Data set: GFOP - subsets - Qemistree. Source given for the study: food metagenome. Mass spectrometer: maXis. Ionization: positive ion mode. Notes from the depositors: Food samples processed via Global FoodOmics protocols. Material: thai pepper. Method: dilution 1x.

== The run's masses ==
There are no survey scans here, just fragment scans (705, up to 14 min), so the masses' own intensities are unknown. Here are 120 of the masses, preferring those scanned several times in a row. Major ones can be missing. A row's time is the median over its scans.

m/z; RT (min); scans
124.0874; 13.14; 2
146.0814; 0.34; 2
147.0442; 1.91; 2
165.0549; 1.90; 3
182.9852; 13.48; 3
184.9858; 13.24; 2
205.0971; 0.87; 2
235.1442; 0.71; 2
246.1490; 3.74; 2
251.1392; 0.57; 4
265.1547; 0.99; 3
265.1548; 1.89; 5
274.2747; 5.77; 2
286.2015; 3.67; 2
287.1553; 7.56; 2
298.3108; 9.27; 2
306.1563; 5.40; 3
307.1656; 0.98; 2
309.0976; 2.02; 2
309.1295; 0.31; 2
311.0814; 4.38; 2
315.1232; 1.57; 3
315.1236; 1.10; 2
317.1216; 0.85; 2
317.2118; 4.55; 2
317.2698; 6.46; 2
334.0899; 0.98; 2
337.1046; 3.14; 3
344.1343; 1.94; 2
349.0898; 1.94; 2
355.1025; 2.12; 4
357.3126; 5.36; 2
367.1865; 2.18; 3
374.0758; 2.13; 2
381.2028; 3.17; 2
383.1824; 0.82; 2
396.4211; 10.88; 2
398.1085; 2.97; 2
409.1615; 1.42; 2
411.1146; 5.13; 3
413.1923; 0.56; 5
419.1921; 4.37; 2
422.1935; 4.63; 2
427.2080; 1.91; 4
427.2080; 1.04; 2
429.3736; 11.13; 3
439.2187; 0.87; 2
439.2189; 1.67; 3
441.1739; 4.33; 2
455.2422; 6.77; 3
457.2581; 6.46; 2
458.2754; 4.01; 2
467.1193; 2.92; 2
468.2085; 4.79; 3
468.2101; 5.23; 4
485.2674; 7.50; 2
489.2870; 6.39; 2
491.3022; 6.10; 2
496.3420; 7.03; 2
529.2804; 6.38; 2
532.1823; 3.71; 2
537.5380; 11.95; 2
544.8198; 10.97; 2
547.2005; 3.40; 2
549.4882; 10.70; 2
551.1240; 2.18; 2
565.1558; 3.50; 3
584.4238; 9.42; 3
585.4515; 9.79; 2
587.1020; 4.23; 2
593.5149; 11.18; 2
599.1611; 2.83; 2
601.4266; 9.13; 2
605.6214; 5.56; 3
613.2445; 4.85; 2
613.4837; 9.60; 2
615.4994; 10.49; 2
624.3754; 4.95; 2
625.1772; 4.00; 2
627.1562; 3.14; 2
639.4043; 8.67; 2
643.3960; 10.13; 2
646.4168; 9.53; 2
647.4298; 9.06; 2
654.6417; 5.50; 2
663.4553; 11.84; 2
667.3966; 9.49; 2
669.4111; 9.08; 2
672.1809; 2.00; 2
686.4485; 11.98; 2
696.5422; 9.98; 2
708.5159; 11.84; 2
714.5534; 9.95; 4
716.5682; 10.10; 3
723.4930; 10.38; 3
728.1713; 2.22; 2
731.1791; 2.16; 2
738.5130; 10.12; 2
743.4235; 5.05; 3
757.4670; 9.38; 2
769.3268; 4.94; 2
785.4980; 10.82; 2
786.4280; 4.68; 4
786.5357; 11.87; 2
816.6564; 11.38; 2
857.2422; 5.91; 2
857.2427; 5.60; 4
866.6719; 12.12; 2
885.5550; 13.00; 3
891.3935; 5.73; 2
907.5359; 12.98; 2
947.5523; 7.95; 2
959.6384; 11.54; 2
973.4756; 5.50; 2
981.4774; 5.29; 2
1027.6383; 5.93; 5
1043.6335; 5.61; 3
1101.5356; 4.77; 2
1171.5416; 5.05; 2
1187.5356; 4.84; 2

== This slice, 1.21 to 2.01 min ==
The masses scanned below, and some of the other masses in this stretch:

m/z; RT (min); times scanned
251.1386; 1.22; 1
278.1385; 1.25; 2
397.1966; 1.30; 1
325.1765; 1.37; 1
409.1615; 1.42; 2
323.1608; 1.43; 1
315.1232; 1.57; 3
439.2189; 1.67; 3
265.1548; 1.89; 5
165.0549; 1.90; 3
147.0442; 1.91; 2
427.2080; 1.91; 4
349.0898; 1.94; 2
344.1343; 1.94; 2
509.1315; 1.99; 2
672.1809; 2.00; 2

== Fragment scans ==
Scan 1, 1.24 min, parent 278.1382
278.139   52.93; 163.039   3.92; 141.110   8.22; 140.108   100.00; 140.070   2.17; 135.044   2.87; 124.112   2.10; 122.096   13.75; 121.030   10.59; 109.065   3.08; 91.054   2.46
Ion C15H20NO4+, likely [M+H]+ of C15H19NO4; structure open. Estimated probability 0.99. Class: Benzene and substituted derivatives.
Peaks: m/z 121.030 C7H5O2+ | m/z 122.096 C8H12N+ | m/z 140.108 C8H14NO+ | m/z 278.139 precursor

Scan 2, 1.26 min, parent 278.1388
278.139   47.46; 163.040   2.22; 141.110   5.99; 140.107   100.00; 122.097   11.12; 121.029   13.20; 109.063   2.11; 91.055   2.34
Ion C15H20NO4+, likely [M+H]+ of C15H19NO4; structure open. Estimated probability 1.00.
Peaks: m/z 121.029 C7H5O2+ | m/z 122.097 C8H12N+ | m/z 140.107 C8H14NO+ | m/z 278.139 precursor

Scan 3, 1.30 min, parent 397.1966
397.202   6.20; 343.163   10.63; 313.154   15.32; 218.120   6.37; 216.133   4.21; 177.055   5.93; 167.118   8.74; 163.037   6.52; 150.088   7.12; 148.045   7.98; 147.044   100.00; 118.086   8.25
Ion C19H29N2O7+, likely [M+H]+ of C19H28N2O7; structure open. Estimated probability 0.95.
Peaks: m/z 118.086 C5H12NO2+ | m/z 147.044 C9H7O2+ | m/z 167.118 C9H15N2O+ | m/z 177.055 C10H9O3+ | m/z 313.154 C18H21N2O3+ | m/z 343.163 C16H25NO7+• | m/z 397.202 precursor
Chance of each structure for C19H28N2O7 [M+H]+: O=C(C=Cc1ccc(O)cc1)NCCCCNCC(=O)C(O)C(O)C(O)CO (in silico), p=22% | not listed, p=78%

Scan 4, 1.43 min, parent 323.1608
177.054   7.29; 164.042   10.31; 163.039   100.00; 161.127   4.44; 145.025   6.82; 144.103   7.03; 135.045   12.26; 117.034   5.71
Ion C16H23N2O5+, likely [M+H]+ of C16H22N2O5; structure open. Estimated probability 0.78.
Peaks: m/z 117.034 C8H5O+ | m/z 145.025 C4H5N2O4+ | m/z 163.039 C9H7O3+ | m/z 177.054 C10H9O3+

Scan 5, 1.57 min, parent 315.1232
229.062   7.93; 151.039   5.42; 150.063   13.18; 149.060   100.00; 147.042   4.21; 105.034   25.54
[M+H]+ of C18H18O5; probably Diethylene glycol dibenzoate, O=C(OCCOCCOC(=O)c1ccccc1)c1ccccc1 or a near isomer. Estimated probability 0.89.
Peaks: m/z 105.034 C7H5O+ | m/z 149.060 C9H9O2+ | m/z 151.039 C8H7O3+
Chance of each structure for C18H18O5 [M+H]+: Diethylene glycol dibenzoate, O=C(OCCOCCOC(=O)c1ccccc1)c1ccccc1, p=42% | not listed, p=58%

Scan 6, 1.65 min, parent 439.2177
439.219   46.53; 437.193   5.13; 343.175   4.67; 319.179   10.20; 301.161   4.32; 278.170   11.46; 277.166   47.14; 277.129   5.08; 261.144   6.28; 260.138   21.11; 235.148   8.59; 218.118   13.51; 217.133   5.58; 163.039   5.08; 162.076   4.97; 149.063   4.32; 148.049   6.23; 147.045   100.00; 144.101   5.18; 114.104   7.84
Ion C20H31N4O7+, likely [M+H]+ of C20H30N4O7; structure open. Estimated probability 0.98. Class: Cinnamic acids and derivatives.
Peaks: m/z 114.104 C5H12N3+ | m/z 147.045 C9H7O2+ | m/z 162.076 C6H12NO4+ | m/z 163.039 C9H7O3+ | m/z 218.118 C13H16NO2+ | m/z 235.148 C18H19+ | m/z 277.166 C14H21N4O2+ | m/z 319.179 C18H25NO4+• | m/z 343.175 C17H27O7+ (loss of C3H4N4) | m/z 439.219 precursor
Chance of each structure for C20H30N4O7 [M+H]+: N=C(NCCCCNC(=O)C=Cc1ccc(O)cc1)NC1OC(CO)C(O)C(O)C1O (in silico), p=15% | not listed, p=85%

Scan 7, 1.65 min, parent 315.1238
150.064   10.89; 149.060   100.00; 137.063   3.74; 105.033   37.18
[M+H]+ of C18H18O5, probably Diethylene glycol dibenzoate, O=C(OCCOCCOC(=O)c1ccccc1)c1ccccc1. A better scan would help confirm this. Estimated probability 0.75.
Peaks: m/z 105.033 C7H5O+ benzoyl | m/z 149.060 C9H9O2+ (*CCOC(=O)c1ccccc1)
Chance of each structure for C18H18O5 [M+H]+: Diethylene glycol dibenzoate, O=C(OCCOCCOC(=O)c1ccccc1)c1ccccc1, p=75% | not listed, p=25%

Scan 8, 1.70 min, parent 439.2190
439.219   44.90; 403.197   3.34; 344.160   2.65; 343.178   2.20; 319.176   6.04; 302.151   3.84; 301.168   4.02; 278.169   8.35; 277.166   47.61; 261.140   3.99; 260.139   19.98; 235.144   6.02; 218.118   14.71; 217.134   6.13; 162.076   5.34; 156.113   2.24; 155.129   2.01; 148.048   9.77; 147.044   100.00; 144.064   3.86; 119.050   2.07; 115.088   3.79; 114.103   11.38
Ion C20H31N4O7+, likely [M+H]+ of C20H30N4O7; structure open. Estimated probability 0.99.
Peaks: m/z 114.103 C5H12N3+ | m/z 147.044 C9H7O2+ | m/z 162.076 C6H12NO4+ | m/z 217.134 C13H17N2O+ | m/z 218.118 C13H16NO2+ | m/z 235.144 C13H19N2O2+ | m/z 260.139 C14H18N3O2+ | m/z 277.166 C14H21N4O2+ | m/z 439.219 precursor
Chance of each structure for C20H30N4O7 [M+H]+: N=C(NCCCCNC(=O)C=Cc1ccc(O)cc1)NC1OC(CO)C(O)C(O)C1O (in silico), p=15% | not listed, p=85%

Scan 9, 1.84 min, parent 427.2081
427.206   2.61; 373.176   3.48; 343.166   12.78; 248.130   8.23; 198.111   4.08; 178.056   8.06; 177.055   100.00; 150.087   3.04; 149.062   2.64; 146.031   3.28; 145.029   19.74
Ion C20H31N2O8+, likely [M+H]+ of C20H30N2O8; structure open. Estimated probability 0.95.
Peaks: m/z 145.029 C9H5O2+ | m/z 177.055 C10H9O3+ | m/z 343.166 C19H23N2O4+ | m/z 427.206 precursor
Chance of each structure for C20H30N2O8 [M+H]+: COc1cc(C=CC(=O)NCCCCNCC(=O)C(O)C(O)C(O)CO)ccc1O (in silico), p=21% | not listed, p=79%

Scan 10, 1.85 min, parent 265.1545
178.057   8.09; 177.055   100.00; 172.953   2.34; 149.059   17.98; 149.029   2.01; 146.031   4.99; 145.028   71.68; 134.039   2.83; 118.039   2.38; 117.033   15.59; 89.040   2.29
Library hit: Feruloylputrescine; C14H20N2O3; [M+H]+; COc1cc(C=CC(=O)NCCCCN)ccc1O.
Peaks: m/z 89.040 C7H5+ | m/z 117.033 C8H5O+ | m/z 145.028 C9H5O2+ | m/z 149.059 C9H9O2+ (*C=Cc1ccc(O)c(OC)c1) | m/z 177.055 C10H9O3+ feruloyl acylium

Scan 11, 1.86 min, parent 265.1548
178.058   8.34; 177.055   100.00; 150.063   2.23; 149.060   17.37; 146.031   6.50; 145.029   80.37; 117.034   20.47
[M+H]+ of Feruloylputrescine (C14H20N2O3); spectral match. COc1cc(C=CC(=O)NCCCCN)ccc1O.
Peaks: m/z 117.034 C8H5O+ | m/z 145.029 C9H5O2+ | m/z 149.060 C9H9O2+ (*C=Cc1ccc(O)c(OC)c1) | m/z 177.055 C10H9O3+ feruloyl acylium

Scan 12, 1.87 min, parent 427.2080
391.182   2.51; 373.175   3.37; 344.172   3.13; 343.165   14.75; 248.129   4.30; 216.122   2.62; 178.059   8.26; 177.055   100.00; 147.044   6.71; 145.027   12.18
Ion C20H31N2O8+, likely [M+H]+ of C20H30N2O8; structure open. Estimated probability 0.95.
Peaks: m/z 147.044 C9H7O2+ | m/z 177.055 C10H9O3+ | m/z 248.129 C14H18NO3+ | m/z 343.165 C19H23N2O4+
Chance of each structure for C20H30N2O8 [M+H]+: COc1cc(C=CC(=O)NCCCCNCC(=O)C(O)C(O)C(O)CO)ccc1O (in silico), p=21% | not listed, p=79%

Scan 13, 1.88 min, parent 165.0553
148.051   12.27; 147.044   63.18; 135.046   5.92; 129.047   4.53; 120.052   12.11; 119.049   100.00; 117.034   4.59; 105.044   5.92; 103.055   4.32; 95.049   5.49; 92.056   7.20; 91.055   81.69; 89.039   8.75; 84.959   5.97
Ion formula C9H9O3+; adduct and structure open. Estimated probability 1.00.
Peaks: m/z 89.039 C7H5+ (loss of C2H4O3) | m/z 91.055 C7H7+ (loss of C2H2O3) | m/z 95.049 C6H7O+ (loss of C3H2O2) | m/z 103.055 C8H7+ (loss of CH2O3) | m/z 117.034 C8H5O+ (loss of CH4O2) | m/z 119.049 C8H7O+ (loss of CH2O2) | m/z 147.044 C9H7O2+ (loss of H2O)

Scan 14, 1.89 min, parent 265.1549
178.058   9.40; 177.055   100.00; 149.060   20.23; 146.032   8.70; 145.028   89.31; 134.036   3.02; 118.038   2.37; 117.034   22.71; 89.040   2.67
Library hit: Feruloylputrescine; C14H20N2O3; [M+H]+; COc1cc(C=CC(=O)NCCCCN)ccc1O.
Peaks: m/z 89.040 C7H5+ | m/z 117.034 C8H5O+ | m/z 145.028 C9H5O2+ | m/z 149.060 C9H9O2+ (*C=Cc1ccc(O)c(OC)c1) | m/z 177.055 C10H9O3+ feruloyl acylium

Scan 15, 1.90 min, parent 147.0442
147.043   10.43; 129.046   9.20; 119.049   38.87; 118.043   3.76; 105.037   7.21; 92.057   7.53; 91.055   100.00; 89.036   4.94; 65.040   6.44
Ion formula C9H7O2+; adduct and structure open. Estimated probability 1.00.
Peaks: m/z 91.055 C7H7+ (loss of C2O2) | m/z 119.049 C8H7O+ (loss of CO) | m/z 147.043 precursor

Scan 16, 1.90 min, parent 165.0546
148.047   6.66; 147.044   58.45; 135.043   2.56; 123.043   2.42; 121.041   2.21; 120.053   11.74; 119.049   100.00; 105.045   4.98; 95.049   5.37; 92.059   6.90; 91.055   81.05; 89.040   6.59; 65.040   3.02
Ion formula C9H9O3+; adduct and structure open. Estimated probability 1.00. Class: Cinnamic acids and derivatives.
Peaks: m/z 91.055 C7H7+ (loss of C2H2O3) | m/z 95.049 C6H7O+ (loss of C3H2O2) | m/z 119.049 C8H7O+ (loss of CH2O2) | m/z 147.044 C9H7O2+ (loss of H2O)

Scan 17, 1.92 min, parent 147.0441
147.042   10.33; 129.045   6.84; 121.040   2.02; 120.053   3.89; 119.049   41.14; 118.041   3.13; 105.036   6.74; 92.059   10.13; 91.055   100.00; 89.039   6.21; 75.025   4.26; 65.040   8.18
Ion formula C9H7O2+; adduct and structure open. Estimated probability 1.00.
Peaks: m/z 89.039 C7H5+ (loss of C2H2O2) | m/z 91.055 C7H7+ (loss of C2O2) | m/z 119.049 C8H7O+ (loss of CO)

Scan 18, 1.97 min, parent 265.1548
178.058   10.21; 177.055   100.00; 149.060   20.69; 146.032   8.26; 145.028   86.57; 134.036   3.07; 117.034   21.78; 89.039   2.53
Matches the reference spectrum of Feruloylputrescine. Formula C14H20N2O3, ion [M+H]+, structure COc1cc(C=CC(=O)NCCCCN)ccc1O.
Peaks: m/z 89.039 C7H5+ | m/z 117.034 C8H5O+ | m/z 145.028 C9H5O2+ | m/z 149.060 C9H9O2+ (*C=Cc1ccc(O)c(OC)c1) | m/z 177.055 C10H9O3+ feruloyl acylium

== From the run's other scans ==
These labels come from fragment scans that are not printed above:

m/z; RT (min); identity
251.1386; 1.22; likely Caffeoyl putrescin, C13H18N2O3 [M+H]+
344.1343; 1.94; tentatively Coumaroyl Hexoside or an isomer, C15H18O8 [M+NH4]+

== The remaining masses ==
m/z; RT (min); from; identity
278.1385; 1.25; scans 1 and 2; probably C15H19NO4 [M+H]+
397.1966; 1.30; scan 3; probably C19H28N2O7 [M+H]+
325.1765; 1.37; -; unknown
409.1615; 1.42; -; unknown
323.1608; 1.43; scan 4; probably C16H22N2O5 [M+H]+
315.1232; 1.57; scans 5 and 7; likely Diethylene glycol dibenzoate or an isomer, C18H18O5 [M+H]+, usually a lab contaminant
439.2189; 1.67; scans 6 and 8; probably C20H30N4O7 [M+H]+
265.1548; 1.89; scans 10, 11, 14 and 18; putatively Feruloylputrescine, C14H20N2O3 [M+H]+
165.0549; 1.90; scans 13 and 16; C9H9O3+
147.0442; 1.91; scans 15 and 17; C9H7O2+
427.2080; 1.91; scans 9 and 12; probably C20H30N2O8 [M+H]+
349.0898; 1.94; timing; probably [M+Na]+ of the molecule that gives 344.1343 (tentatively Coumaroyl Hexoside or an isomer)
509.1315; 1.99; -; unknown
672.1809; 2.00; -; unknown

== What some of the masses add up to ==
- At 1.94 min, 2 masses probably come from one molecule, tentatively Coumaroyl Hexoside or an isomer (C15H18O8): 344.1343 [M+NH4]+ and 349.0898 [M+Na]+.